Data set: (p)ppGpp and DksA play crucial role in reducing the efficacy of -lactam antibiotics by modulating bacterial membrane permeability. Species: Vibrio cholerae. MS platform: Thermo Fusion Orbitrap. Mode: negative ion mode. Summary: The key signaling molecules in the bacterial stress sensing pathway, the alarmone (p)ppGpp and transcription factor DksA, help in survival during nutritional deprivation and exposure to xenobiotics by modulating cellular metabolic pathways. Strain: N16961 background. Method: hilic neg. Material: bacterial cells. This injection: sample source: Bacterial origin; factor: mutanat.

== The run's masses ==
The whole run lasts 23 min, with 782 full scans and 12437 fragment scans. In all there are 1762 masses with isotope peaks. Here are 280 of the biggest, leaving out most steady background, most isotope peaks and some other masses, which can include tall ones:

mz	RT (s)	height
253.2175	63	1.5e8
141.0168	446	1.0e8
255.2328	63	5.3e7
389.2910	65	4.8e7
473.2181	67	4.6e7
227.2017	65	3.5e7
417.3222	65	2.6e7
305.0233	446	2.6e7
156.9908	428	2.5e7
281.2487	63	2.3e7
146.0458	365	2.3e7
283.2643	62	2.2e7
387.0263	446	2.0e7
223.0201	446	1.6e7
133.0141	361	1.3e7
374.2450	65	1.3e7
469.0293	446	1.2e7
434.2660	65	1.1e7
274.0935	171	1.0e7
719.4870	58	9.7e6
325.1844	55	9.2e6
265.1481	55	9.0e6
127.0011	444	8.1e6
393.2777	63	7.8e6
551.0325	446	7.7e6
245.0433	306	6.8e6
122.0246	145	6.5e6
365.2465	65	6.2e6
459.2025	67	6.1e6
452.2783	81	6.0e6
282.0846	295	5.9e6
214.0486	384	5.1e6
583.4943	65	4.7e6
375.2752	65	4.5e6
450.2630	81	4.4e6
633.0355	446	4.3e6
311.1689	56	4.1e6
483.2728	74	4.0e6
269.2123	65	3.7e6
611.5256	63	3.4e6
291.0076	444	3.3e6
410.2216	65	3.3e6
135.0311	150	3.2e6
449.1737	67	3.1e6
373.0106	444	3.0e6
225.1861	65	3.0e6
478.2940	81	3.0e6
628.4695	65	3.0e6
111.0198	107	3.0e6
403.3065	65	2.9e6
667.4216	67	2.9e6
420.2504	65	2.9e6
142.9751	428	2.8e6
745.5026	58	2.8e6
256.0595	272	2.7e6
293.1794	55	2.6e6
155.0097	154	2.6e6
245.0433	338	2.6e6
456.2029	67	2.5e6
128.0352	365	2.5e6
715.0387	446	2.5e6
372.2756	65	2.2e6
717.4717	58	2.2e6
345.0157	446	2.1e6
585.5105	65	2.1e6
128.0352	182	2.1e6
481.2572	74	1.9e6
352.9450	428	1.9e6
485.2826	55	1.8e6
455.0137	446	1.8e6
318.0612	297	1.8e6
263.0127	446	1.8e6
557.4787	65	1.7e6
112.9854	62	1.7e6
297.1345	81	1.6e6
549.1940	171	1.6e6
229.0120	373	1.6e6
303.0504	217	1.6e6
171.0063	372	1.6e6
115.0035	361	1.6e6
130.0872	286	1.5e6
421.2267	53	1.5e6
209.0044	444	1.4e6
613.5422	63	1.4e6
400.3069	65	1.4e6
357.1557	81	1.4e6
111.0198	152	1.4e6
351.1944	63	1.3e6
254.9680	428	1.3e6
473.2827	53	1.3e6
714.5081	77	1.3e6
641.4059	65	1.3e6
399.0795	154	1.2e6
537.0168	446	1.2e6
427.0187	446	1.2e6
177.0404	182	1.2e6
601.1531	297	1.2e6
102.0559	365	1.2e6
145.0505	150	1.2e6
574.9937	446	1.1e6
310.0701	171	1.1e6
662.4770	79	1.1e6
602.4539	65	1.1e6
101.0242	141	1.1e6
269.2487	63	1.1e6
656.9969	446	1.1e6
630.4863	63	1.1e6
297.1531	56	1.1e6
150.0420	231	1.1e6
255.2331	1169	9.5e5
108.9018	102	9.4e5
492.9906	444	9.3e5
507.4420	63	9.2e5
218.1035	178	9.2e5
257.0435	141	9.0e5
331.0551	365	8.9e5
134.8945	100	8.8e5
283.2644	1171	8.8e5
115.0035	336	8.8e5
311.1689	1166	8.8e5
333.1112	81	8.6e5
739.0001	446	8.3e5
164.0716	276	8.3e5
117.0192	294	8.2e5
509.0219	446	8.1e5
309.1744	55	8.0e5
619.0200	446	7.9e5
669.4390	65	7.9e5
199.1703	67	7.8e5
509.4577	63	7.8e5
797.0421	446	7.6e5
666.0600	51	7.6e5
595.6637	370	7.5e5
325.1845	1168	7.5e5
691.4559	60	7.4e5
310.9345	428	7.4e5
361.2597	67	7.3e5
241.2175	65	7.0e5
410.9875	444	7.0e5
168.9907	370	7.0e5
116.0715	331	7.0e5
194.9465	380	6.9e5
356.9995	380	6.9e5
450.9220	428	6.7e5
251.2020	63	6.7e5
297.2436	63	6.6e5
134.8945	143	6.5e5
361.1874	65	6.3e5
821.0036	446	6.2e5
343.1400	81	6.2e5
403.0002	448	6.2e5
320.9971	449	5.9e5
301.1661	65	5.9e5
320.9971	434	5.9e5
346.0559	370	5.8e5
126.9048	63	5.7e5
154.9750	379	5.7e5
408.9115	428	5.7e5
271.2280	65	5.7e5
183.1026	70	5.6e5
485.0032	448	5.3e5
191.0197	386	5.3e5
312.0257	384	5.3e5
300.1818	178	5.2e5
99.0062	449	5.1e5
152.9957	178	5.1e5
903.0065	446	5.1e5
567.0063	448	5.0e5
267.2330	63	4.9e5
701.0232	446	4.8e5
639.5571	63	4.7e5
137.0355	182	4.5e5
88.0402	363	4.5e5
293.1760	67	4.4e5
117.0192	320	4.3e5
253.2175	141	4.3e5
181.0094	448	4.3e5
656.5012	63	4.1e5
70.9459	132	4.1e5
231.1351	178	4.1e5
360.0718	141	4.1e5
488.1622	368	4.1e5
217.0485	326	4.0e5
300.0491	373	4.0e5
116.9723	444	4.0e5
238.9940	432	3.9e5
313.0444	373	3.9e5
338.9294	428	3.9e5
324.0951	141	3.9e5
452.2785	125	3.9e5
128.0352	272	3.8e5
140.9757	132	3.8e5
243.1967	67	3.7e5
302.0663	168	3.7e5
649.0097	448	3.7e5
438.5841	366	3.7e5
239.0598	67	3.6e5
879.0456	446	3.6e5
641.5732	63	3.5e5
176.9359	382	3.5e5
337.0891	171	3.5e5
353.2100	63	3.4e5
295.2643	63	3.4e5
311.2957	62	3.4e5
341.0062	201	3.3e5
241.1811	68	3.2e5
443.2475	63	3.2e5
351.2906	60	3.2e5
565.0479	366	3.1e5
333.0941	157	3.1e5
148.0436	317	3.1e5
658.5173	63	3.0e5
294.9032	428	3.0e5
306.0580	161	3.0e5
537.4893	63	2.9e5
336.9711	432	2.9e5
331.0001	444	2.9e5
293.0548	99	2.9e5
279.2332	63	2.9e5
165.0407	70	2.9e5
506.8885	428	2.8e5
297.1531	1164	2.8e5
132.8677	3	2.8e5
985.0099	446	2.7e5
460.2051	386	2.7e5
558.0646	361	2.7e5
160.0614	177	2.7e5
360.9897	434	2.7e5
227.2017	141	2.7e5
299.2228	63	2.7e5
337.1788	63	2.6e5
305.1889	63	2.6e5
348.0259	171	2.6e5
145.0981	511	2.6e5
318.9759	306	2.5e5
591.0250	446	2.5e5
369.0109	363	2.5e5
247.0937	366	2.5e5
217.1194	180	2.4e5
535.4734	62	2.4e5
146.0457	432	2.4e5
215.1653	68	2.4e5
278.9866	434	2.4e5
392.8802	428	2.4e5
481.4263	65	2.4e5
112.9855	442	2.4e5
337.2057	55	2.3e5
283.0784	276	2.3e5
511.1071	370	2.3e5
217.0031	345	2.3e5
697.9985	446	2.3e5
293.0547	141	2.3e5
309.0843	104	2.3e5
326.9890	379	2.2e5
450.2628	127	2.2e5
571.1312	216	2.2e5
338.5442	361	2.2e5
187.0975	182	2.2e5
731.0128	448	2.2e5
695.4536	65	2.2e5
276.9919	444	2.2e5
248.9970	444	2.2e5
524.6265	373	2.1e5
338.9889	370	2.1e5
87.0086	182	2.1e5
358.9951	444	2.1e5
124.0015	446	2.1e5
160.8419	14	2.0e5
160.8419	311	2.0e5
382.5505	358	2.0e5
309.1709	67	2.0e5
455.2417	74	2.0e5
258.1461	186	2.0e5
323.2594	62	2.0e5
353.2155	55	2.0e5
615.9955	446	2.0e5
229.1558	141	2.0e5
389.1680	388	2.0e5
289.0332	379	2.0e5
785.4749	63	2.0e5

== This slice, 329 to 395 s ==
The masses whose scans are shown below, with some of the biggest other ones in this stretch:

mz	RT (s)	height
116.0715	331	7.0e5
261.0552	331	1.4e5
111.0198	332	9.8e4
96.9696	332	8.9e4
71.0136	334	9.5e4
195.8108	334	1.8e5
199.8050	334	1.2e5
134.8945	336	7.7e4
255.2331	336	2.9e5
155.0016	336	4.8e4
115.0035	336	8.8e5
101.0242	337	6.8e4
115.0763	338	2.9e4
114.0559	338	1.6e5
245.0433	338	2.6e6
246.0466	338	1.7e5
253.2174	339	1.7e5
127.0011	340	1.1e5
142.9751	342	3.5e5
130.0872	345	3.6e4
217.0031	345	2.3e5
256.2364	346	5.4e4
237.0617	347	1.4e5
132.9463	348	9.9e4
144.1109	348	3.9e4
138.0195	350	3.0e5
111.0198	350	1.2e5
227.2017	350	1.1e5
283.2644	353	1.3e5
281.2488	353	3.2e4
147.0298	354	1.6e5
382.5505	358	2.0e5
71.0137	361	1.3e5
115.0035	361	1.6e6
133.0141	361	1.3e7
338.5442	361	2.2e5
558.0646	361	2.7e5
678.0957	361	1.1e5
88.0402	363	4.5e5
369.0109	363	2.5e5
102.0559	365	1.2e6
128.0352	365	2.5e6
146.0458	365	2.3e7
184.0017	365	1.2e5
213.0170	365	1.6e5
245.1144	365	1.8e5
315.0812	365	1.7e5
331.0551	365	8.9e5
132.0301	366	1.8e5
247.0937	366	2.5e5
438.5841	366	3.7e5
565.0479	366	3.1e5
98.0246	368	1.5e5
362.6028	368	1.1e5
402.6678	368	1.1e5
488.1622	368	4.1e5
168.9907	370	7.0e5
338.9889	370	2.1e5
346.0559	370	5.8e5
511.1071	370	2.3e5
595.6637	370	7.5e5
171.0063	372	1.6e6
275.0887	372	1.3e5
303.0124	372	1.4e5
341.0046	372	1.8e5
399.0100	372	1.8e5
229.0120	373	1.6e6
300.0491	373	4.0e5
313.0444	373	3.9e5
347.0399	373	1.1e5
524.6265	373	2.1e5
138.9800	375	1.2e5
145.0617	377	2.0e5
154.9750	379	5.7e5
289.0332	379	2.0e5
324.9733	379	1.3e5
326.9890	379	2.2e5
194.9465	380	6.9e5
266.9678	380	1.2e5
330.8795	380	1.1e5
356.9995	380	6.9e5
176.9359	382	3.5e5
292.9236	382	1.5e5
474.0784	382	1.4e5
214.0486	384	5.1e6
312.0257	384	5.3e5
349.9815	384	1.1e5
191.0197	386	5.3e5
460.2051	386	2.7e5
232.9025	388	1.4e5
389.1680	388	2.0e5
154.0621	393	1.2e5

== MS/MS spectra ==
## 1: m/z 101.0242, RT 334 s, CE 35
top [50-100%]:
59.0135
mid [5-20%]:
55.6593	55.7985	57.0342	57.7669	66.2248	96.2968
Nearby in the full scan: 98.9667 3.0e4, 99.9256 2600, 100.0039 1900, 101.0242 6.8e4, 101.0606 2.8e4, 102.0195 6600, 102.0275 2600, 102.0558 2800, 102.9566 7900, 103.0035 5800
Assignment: C4H5O3-; most likely C4H6O3 as [M-H]-. No structure assigned. Estimated probability 0.95.
Peak formulas, by exact mass:
- 59.0135 C2H3O2- (loss of C2H2O)
- 57.0342 C3H5O- (loss of CO2)
Structure candidates for C4H6O3 [M-H]-, most likely first:
- 3-hydroxybut-3-enoic Acid, C=C(O)CC(=O)O 0.13
- not listed 0.87

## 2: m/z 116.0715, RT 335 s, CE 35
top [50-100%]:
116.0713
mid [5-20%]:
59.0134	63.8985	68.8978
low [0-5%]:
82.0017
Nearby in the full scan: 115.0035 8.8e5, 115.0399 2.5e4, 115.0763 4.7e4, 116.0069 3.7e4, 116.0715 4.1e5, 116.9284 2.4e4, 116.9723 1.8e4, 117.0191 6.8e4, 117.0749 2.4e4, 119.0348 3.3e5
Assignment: The ion is C5H10NO2-. A better scan would help confirm this.

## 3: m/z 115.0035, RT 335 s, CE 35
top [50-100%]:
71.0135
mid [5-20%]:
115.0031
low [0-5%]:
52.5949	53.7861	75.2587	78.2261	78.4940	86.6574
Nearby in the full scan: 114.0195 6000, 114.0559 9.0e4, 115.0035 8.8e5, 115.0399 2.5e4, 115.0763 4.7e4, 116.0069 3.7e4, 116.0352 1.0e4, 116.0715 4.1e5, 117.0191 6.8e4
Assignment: C4H3O4-; most likely C4H4O4 as [M-H]-. No structure assigned. A better scan would help confirm this. Estimated probability 0.76.
Peak formulas, by exact mass:
- 115.0031 precursor
- 71.0135 C3H3O2- (loss of CO2)
Structure candidates for C4H4O4 [M-H]-, most likely first:
- Fumaric acid, O=C(O)C=CC(=O)O 0.23
- not listed 0.77

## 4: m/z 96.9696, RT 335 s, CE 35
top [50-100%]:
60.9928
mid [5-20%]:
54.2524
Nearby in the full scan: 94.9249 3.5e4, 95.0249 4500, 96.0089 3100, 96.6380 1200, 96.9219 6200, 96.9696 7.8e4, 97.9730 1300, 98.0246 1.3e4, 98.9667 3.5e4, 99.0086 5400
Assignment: CH2ClO3-; most likely CH3ClO3 as [M-H]-. No structure assigned. A better scan would help confirm this. Estimated probability 0.78.
Peak formulas, by exact mass:
- 60.9928 CHO3- (loss of HCl)
Structure candidates, most likely first:
- chloromethanetriol, OC(O)(O)Cl as [M-H]- 0.25
- Carbonic acid, O=C(O)O as [M+Cl]- 0.12
- not listed 0.63

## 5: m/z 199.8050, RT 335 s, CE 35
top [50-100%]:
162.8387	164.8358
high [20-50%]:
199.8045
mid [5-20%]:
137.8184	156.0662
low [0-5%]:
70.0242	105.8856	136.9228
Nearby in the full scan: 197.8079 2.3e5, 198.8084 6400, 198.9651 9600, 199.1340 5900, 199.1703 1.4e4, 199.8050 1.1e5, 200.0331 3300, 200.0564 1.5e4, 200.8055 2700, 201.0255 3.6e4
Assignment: Likely inorganic or metal-containing ion. A better scan would help confirm this. Estimated probability 0.78.

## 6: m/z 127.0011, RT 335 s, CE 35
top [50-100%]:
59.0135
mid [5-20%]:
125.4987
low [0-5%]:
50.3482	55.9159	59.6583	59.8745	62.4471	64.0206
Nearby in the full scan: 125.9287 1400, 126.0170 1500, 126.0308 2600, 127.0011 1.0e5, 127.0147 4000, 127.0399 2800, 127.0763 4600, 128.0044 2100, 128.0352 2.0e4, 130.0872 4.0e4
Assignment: Ion formula probably C3H4NaO4-. This ion alone may not settle the call. Estimated probability 0.75.
Peak formulas, by exact mass:
- 59.0135 C2H3O2- (loss of CHNaO2)

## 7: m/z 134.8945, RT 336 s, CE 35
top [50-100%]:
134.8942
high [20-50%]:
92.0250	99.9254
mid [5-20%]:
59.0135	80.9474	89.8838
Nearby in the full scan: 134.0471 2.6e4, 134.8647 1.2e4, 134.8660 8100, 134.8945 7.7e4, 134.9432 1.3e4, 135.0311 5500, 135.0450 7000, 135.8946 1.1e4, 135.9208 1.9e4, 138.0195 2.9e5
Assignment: Unassigned.

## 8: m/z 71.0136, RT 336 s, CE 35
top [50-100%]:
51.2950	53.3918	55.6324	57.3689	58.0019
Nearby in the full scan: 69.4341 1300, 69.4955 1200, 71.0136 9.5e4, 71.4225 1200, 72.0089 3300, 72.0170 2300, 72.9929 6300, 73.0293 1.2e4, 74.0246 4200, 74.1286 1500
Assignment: Elutes with scan 3, whose fragments include this mass, so it may be a piece formed before the scan. Without that clue: The ion is C3H3O2-. Possibly formed in the source. Much of the strong signal is not assigned to this ion.

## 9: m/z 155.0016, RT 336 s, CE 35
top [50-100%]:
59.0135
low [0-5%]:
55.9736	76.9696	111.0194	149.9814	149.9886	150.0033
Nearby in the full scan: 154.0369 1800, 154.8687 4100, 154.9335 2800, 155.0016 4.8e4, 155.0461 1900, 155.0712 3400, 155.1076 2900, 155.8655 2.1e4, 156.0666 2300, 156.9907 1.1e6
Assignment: Candidate ion formulas, none certain: C3H7O5S-, score 0.55; C5H4N2O2P-, score 0.11. The first would be C3H8O5S as [M-H]-.

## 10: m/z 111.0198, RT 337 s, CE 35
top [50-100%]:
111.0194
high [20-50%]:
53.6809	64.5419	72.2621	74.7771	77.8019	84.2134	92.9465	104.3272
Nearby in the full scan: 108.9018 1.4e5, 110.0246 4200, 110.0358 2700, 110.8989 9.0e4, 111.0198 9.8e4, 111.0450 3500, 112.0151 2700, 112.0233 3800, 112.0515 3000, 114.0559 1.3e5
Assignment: Ion formula probably C4H3N2O2-. A better scan would help confirm this. Much of the strong signal is not assigned to this ion. The spectrum may be mixed.

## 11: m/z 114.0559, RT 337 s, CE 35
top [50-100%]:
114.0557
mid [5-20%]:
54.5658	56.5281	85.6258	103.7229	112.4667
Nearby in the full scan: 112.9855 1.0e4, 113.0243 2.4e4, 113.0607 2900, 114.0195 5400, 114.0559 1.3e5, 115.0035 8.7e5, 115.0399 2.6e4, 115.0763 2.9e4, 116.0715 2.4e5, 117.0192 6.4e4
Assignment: The ion is C5H8NO2-. A better scan would help confirm this.

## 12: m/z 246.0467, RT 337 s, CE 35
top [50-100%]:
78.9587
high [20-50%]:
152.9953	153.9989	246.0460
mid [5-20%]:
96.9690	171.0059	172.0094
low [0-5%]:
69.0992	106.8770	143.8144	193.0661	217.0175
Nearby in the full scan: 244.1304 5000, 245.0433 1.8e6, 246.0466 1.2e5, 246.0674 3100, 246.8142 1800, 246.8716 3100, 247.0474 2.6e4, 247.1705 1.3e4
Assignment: C6H14O8P-; most likely C6H15O8P as [M-H]-. No structure assigned. The selected precursor is its M+1 isotope peak. Estimated probability 0.88.

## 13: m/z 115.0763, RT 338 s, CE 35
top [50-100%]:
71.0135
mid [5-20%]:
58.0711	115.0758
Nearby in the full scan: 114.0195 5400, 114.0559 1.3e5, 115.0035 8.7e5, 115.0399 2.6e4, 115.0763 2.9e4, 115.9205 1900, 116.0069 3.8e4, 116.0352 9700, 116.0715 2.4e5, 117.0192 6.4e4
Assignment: Ion formula probably C6H11O2-. Estimated probability 0.78. The spectrum may be mixed.
Peak formulas, by exact mass:
- 115.0758 precursor
- 71.0135 C3H3O2- (loss of C3H8)

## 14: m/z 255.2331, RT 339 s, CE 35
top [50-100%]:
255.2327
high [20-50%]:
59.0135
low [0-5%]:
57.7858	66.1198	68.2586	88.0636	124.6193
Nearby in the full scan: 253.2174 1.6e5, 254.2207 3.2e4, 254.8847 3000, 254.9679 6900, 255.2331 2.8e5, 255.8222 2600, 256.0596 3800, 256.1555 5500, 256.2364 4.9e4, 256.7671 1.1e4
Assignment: C16H31O2-; most likely C16H32O2 as [M-H]-. No structure assigned. A better scan would help confirm this. Estimated probability 0.74.
Peak formulas, by exact mass:
- 255.2327 precursor
- 59.0135 C2H3O2-
Structure candidates for C16H32O2 [M-H]-, most likely first:
- Palmitic acid, CCCCCCCCCCCCCCCC(=O)O 0.32
- Tetradecyl acetate, CCCCCCCCCCCCCCOC(C)=O 0.10
- not listed 0.58

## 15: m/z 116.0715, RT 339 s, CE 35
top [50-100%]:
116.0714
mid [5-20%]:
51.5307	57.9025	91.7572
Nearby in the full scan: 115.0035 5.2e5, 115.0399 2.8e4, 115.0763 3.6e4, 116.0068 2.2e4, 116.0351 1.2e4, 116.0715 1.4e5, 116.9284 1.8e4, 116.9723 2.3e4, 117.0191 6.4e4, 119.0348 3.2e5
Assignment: The ion is C5H10NO2-. A better scan would help confirm this.

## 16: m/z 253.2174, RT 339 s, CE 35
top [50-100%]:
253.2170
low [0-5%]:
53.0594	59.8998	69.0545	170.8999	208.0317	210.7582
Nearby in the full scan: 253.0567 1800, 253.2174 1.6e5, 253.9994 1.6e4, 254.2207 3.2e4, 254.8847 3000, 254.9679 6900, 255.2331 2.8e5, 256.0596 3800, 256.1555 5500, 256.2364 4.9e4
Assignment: Ion formula probably C16H29O2-.

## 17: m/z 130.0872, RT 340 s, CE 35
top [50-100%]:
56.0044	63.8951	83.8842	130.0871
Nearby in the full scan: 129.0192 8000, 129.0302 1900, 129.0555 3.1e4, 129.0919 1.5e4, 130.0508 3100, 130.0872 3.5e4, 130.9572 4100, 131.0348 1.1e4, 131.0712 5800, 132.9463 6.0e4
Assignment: Ion formula probably C6H12NO2-. A better scan would help confirm this. Much of the strong signal is not assigned to this ion.

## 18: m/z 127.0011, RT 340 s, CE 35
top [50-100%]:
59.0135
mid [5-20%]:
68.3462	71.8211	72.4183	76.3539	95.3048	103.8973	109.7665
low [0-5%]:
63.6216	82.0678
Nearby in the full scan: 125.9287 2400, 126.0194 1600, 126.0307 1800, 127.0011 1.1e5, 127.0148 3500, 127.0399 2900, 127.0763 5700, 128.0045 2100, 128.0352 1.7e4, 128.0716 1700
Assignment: Ion formula probably C3H4NaO4-. This ion alone may not settle the call. Estimated probability 0.68.
Peak formulas, by exact mass:
- 59.0135 C2H3O2- (loss of CHNaO2)

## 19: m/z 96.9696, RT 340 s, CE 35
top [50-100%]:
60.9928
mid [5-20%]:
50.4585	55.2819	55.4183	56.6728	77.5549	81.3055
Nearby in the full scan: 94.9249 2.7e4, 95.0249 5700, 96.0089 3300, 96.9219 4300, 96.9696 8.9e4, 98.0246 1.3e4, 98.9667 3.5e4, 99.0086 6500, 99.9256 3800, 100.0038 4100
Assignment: Ion formula probably CH2ClO3-. A better scan would help confirm this. Estimated probability 0.88.
Peak formulas, by exact mass:
- 60.9928 CHO3- (loss of HCl)
Structure candidates, most likely first:
- Carbonic acid, O=C(O)O as [M+Cl]- 0.20
- chloromethanetriol, OC(O)(O)Cl as [M-H]- 0.08
- not listed 0.72

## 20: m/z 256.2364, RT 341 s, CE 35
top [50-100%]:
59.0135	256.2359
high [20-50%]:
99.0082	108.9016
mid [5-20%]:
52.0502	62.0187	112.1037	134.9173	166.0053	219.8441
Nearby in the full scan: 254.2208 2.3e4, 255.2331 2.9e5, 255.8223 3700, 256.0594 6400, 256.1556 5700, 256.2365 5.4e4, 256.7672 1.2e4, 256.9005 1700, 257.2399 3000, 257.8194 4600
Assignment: The ion is C16H31O2-. The selected precursor is its M+1 isotope peak.

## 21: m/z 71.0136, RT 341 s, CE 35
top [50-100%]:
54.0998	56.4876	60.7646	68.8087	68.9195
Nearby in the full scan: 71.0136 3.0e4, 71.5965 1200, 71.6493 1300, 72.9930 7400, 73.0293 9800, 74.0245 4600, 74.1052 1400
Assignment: Appears at about the same time as scan 3, which has this ion among its fragments, so it may be a piece broken off in the ion source. Without that clue: Ion formula probably C3H3O2-. Possibly formed in the source. Much of the strong signal is not assigned to this ion.

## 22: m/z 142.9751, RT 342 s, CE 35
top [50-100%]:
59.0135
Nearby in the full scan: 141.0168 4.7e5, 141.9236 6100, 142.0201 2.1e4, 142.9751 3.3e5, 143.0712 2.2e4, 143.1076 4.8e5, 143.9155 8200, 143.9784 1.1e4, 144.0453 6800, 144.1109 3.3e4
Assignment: Ion formula probably C2H4ClO5-. This ion alone may not settle the call. Estimated probability 0.81. The spectrum may be mixed.

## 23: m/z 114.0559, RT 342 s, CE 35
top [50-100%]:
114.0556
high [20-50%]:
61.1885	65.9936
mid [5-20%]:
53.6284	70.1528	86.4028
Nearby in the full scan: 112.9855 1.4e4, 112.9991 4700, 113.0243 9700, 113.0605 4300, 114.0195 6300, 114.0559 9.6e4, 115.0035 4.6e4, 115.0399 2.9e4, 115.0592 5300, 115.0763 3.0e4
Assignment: Ion formula probably C5H8NO2-. A better scan would help confirm this. Much of the strong signal is not assigned to this ion.

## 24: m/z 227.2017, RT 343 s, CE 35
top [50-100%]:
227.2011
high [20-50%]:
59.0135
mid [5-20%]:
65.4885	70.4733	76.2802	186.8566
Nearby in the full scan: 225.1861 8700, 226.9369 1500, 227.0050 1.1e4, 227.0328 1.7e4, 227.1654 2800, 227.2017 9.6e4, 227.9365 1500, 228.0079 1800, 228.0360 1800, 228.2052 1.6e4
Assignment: C14H27O2-; most likely C14H28O2 as [M-H]-. No structure assigned. A better scan would help confirm this. Estimated probability 0.74.
Peak formulas, by exact mass:
- 227.2011 precursor
- 59.0135 C2H3O2-
Structure candidates for C14H28O2 [M-H]-, most likely first:
- Dodecyl acetate, CCCCCCCCCCCCOC(C)=O 0.22
- 10-methylundecyl acetate, CC(=O)OCCCCCCCCCC(C)C 0.04
- dodecan-6-yl acetate, CCCCCCC(CCCCC)OC(C)=O 0.04
- not listed 0.70

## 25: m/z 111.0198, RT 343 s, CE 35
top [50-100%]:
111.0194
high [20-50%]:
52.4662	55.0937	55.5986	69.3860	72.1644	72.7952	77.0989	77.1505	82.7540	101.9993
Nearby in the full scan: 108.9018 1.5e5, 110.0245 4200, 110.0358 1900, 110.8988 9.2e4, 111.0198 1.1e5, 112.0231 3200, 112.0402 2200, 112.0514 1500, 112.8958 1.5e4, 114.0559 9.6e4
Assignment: Ion formula probably C4H3N2O2-. A better scan would help confirm this. Much of the strong signal is not assigned to this ion.

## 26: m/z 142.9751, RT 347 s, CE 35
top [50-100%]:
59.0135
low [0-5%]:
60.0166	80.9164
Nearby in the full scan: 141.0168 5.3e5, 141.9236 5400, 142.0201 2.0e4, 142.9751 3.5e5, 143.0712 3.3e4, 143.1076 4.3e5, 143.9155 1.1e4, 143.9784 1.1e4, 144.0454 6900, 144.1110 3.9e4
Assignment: Ion formula probably C2H4ClO5-. This ion alone may not settle the call. Estimated probability 0.64. The spectrum may be mixed.

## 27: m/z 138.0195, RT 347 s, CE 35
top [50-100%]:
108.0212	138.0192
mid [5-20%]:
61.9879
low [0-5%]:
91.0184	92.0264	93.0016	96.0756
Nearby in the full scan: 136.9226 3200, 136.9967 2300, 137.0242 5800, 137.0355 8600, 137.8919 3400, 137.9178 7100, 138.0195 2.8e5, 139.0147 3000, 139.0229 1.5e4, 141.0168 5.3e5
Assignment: C6H4NO3-; most likely C6H5NO3 as [M-H]-. No structure assigned.

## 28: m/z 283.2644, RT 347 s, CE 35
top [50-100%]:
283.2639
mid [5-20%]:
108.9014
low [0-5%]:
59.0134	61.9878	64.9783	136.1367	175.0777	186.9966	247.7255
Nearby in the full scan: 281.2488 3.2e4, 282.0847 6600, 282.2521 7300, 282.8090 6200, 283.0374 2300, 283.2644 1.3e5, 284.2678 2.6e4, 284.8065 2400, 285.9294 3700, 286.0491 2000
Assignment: Ion formula probably C18H35O2-.

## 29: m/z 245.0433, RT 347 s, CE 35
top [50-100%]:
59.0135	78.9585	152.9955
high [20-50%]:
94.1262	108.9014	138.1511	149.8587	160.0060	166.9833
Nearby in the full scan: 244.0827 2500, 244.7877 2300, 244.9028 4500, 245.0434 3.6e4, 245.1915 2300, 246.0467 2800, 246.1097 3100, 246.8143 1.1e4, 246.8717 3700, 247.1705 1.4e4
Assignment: C6H14O8P-; most likely C6H15O8P as [M-H]-. No structure assigned. A better scan would help confirm this. Estimated probability 0.88.
Peak formulas, by exact mass:
- 152.9955 C3H6O5P- (loss of C3H8O3)
- 78.9585 O3P-
- 59.0135 C2H3O2-
Structure candidates for C6H15O8P [M-H]-, most likely first:
- glycero-3-phospho-(1'-glycerol), O=P(O)(OCC(O)CO)OCC(O)CO 0.45
- bis(1,3-dihydroxypropan-2-yl) hydrogen phosphate, O=P(O)(OC(CO)CO)OC(CO)CO 0.06
- not listed 0.49

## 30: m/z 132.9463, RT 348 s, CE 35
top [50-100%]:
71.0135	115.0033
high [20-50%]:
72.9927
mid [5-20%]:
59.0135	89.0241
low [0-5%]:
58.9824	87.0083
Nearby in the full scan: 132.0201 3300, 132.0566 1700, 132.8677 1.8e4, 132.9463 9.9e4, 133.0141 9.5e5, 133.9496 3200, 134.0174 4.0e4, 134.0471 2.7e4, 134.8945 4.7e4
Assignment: Not annotated. The spectrum may be mixed.

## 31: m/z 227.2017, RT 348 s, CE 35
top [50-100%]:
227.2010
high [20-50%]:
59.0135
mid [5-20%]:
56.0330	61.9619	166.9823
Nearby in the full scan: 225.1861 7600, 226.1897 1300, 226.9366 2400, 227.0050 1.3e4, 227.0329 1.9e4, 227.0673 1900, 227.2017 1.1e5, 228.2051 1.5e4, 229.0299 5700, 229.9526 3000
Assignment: C14H27O2-; most likely C14H28O2 as [M-H]-. No structure assigned. Estimated probability 0.74.
Peak formulas, by exact mass:
- 227.2010 precursor
- 59.0135 C2H3O2-
Structure candidates for C14H28O2 [M-H]-, most likely first:
- Dodecyl acetate, CCCCCCCCCCCCOC(C)=O 0.25
- not listed 0.75

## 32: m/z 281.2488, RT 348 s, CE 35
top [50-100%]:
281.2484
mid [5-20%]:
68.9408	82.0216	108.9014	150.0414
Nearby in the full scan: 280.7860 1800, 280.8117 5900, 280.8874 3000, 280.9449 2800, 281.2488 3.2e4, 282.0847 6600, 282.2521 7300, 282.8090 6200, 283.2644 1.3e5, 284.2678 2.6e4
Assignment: Ion formula probably C18H33O2-. A better scan would help confirm this.

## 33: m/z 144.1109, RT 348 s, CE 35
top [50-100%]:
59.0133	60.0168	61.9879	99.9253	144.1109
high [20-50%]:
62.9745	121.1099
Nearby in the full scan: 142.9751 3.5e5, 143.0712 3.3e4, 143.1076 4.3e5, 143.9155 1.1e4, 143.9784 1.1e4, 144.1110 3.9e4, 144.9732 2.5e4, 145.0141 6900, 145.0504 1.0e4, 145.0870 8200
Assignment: Ion formula probably C8H15O2-. The selected precursor is its M+1 isotope peak. The spectrum may be mixed.

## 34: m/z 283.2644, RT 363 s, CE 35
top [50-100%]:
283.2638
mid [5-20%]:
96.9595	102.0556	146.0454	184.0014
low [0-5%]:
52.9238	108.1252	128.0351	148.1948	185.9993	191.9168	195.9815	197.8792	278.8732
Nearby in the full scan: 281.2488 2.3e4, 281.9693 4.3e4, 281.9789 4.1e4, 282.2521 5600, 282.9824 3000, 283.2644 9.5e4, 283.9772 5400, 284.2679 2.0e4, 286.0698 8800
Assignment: Ion formula probably C18H35O2-.

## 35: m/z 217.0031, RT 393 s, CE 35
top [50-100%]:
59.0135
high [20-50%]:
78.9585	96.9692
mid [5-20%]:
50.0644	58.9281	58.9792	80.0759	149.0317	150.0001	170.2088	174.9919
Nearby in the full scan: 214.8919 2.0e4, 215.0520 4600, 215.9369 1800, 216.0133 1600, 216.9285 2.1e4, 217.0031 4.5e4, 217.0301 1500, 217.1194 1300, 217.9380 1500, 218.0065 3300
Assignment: Likely inorganic or metal-containing ion. A better scan would help confirm this. Estimated probability 0.78.

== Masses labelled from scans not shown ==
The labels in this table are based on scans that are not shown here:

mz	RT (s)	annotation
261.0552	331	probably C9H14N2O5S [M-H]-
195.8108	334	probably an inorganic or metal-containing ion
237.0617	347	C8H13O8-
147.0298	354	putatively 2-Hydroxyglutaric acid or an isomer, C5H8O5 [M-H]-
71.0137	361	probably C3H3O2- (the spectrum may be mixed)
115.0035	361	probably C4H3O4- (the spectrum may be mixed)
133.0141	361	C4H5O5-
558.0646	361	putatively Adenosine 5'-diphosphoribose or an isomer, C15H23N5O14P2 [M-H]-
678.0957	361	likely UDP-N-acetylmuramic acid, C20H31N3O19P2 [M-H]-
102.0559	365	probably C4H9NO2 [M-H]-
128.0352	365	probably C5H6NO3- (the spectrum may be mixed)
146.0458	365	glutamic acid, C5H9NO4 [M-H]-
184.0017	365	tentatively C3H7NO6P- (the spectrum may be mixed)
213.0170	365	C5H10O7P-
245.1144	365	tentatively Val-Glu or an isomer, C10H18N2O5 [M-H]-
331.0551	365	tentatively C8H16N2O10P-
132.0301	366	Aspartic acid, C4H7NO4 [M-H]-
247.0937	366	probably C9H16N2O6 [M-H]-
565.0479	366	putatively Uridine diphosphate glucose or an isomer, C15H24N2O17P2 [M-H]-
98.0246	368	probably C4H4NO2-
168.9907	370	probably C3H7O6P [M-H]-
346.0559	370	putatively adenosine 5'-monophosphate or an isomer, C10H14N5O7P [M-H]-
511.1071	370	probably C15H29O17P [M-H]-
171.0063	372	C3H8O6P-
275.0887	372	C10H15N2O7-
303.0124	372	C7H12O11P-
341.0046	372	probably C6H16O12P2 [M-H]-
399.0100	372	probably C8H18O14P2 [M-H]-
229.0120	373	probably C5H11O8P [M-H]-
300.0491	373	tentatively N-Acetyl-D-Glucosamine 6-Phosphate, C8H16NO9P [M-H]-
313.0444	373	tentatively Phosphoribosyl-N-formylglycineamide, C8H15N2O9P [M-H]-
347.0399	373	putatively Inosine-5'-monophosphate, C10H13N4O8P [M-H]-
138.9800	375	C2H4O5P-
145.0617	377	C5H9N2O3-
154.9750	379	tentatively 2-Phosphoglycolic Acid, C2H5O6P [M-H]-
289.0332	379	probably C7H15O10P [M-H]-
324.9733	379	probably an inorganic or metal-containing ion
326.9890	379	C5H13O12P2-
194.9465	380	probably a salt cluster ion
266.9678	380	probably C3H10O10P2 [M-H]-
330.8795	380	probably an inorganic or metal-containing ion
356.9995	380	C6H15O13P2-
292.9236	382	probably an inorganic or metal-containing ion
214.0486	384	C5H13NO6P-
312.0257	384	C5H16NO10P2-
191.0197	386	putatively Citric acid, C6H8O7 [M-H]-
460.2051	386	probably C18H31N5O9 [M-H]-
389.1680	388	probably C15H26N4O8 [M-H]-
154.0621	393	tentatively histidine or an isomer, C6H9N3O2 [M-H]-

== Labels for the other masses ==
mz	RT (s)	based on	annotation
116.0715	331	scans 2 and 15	probably C5H10NO2-
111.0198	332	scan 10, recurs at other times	tentatively C4H3N2O2- (the spectrum may be mixed) (perhaps background, or a peak's tail)
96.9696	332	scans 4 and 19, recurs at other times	probably CH3ClO3 [M-H]- (perhaps background, or a peak's tail)
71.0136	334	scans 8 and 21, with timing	C3H3O2-, probably an in-source fragment of the molecule that gives 115.0035 (C4H4O4)
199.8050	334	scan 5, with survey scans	probably an isotope peak of 197.8079
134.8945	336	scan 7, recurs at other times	no label (perhaps background, or a peak's tail)
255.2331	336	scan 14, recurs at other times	probably C16H32O2 [M-H]- (perhaps background, or a peak's tail)
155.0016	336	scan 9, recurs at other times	no label (perhaps background, or a peak's tail)
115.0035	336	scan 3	probably C4H4O4 [M-H]-
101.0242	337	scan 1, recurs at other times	probably C4H6O3 [M-H]- (perhaps background, or a peak's tail)
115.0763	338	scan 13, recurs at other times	tentatively C6H11O2- (the spectrum may be mixed) (perhaps background, or a peak's tail)
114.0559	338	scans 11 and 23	probably C5H8NO2-
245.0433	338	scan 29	probably C6H15O8P [M-H]-
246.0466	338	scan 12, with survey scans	probably an isotope peak of 245.0433
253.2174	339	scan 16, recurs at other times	tentatively C16H29O2- (perhaps background, or a peak's tail)
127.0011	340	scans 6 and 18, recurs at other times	tentatively C3H4NaO4- (perhaps background, or a peak's tail)
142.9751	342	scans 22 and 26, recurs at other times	tentatively C2H4ClO5- (the spectrum may be mixed) (perhaps background, or a peak's tail)
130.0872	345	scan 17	tentatively C6H12NO2- (the spectrum may be mixed)
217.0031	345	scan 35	probably an inorganic or metal-containing ion
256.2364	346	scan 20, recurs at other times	perhaps an isotope peak of C16H31O2- (perhaps background, or a peak's tail)
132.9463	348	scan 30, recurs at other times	no label (perhaps background, or a peak's tail)
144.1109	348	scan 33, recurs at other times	perhaps an isotope peak of C8H15O2- (perhaps background, or a peak's tail)
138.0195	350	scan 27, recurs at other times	probably C6H5NO3 [M-H]- (perhaps background, or a peak's tail)
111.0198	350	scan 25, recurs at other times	tentatively C4H3N2O2- (the spectrum may be mixed) (perhaps background, or a peak's tail)
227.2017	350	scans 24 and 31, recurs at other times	probably C14H28O2 [M-H]- (perhaps background, or a peak's tail)
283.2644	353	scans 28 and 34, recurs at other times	tentatively C18H35O2- (perhaps background, or a peak's tail)
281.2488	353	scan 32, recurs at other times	tentatively C18H33O2- (perhaps background, or a peak's tail)
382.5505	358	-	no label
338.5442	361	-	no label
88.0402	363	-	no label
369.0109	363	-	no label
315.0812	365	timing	probably [2M+Na-2H]- of the molecule that gives 146.0458 (glutamic acid)
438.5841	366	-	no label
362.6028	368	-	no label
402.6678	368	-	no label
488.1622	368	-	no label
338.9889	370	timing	probably [2M-H]- of the molecule that gives 168.9907 (C3H7O6P)
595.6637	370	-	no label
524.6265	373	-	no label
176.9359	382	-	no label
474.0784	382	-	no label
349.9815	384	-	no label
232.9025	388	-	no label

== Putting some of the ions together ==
- At 336 s, 2 masses probably come from one molecule, C4H4O4: 115.0035 [M-H]- and 71.0136 fragment.
- At 365 s, 2 masses probably come from one molecule, glutamic acid (C5H9NO4): 146.0458 [M-H]- and 315.0812 [2M+Na-2H]-.
- At 370 s, 2 masses probably come from one molecule, C3H7O6P: 168.9907 [M-H]- and 338.9889 [2M-H]-.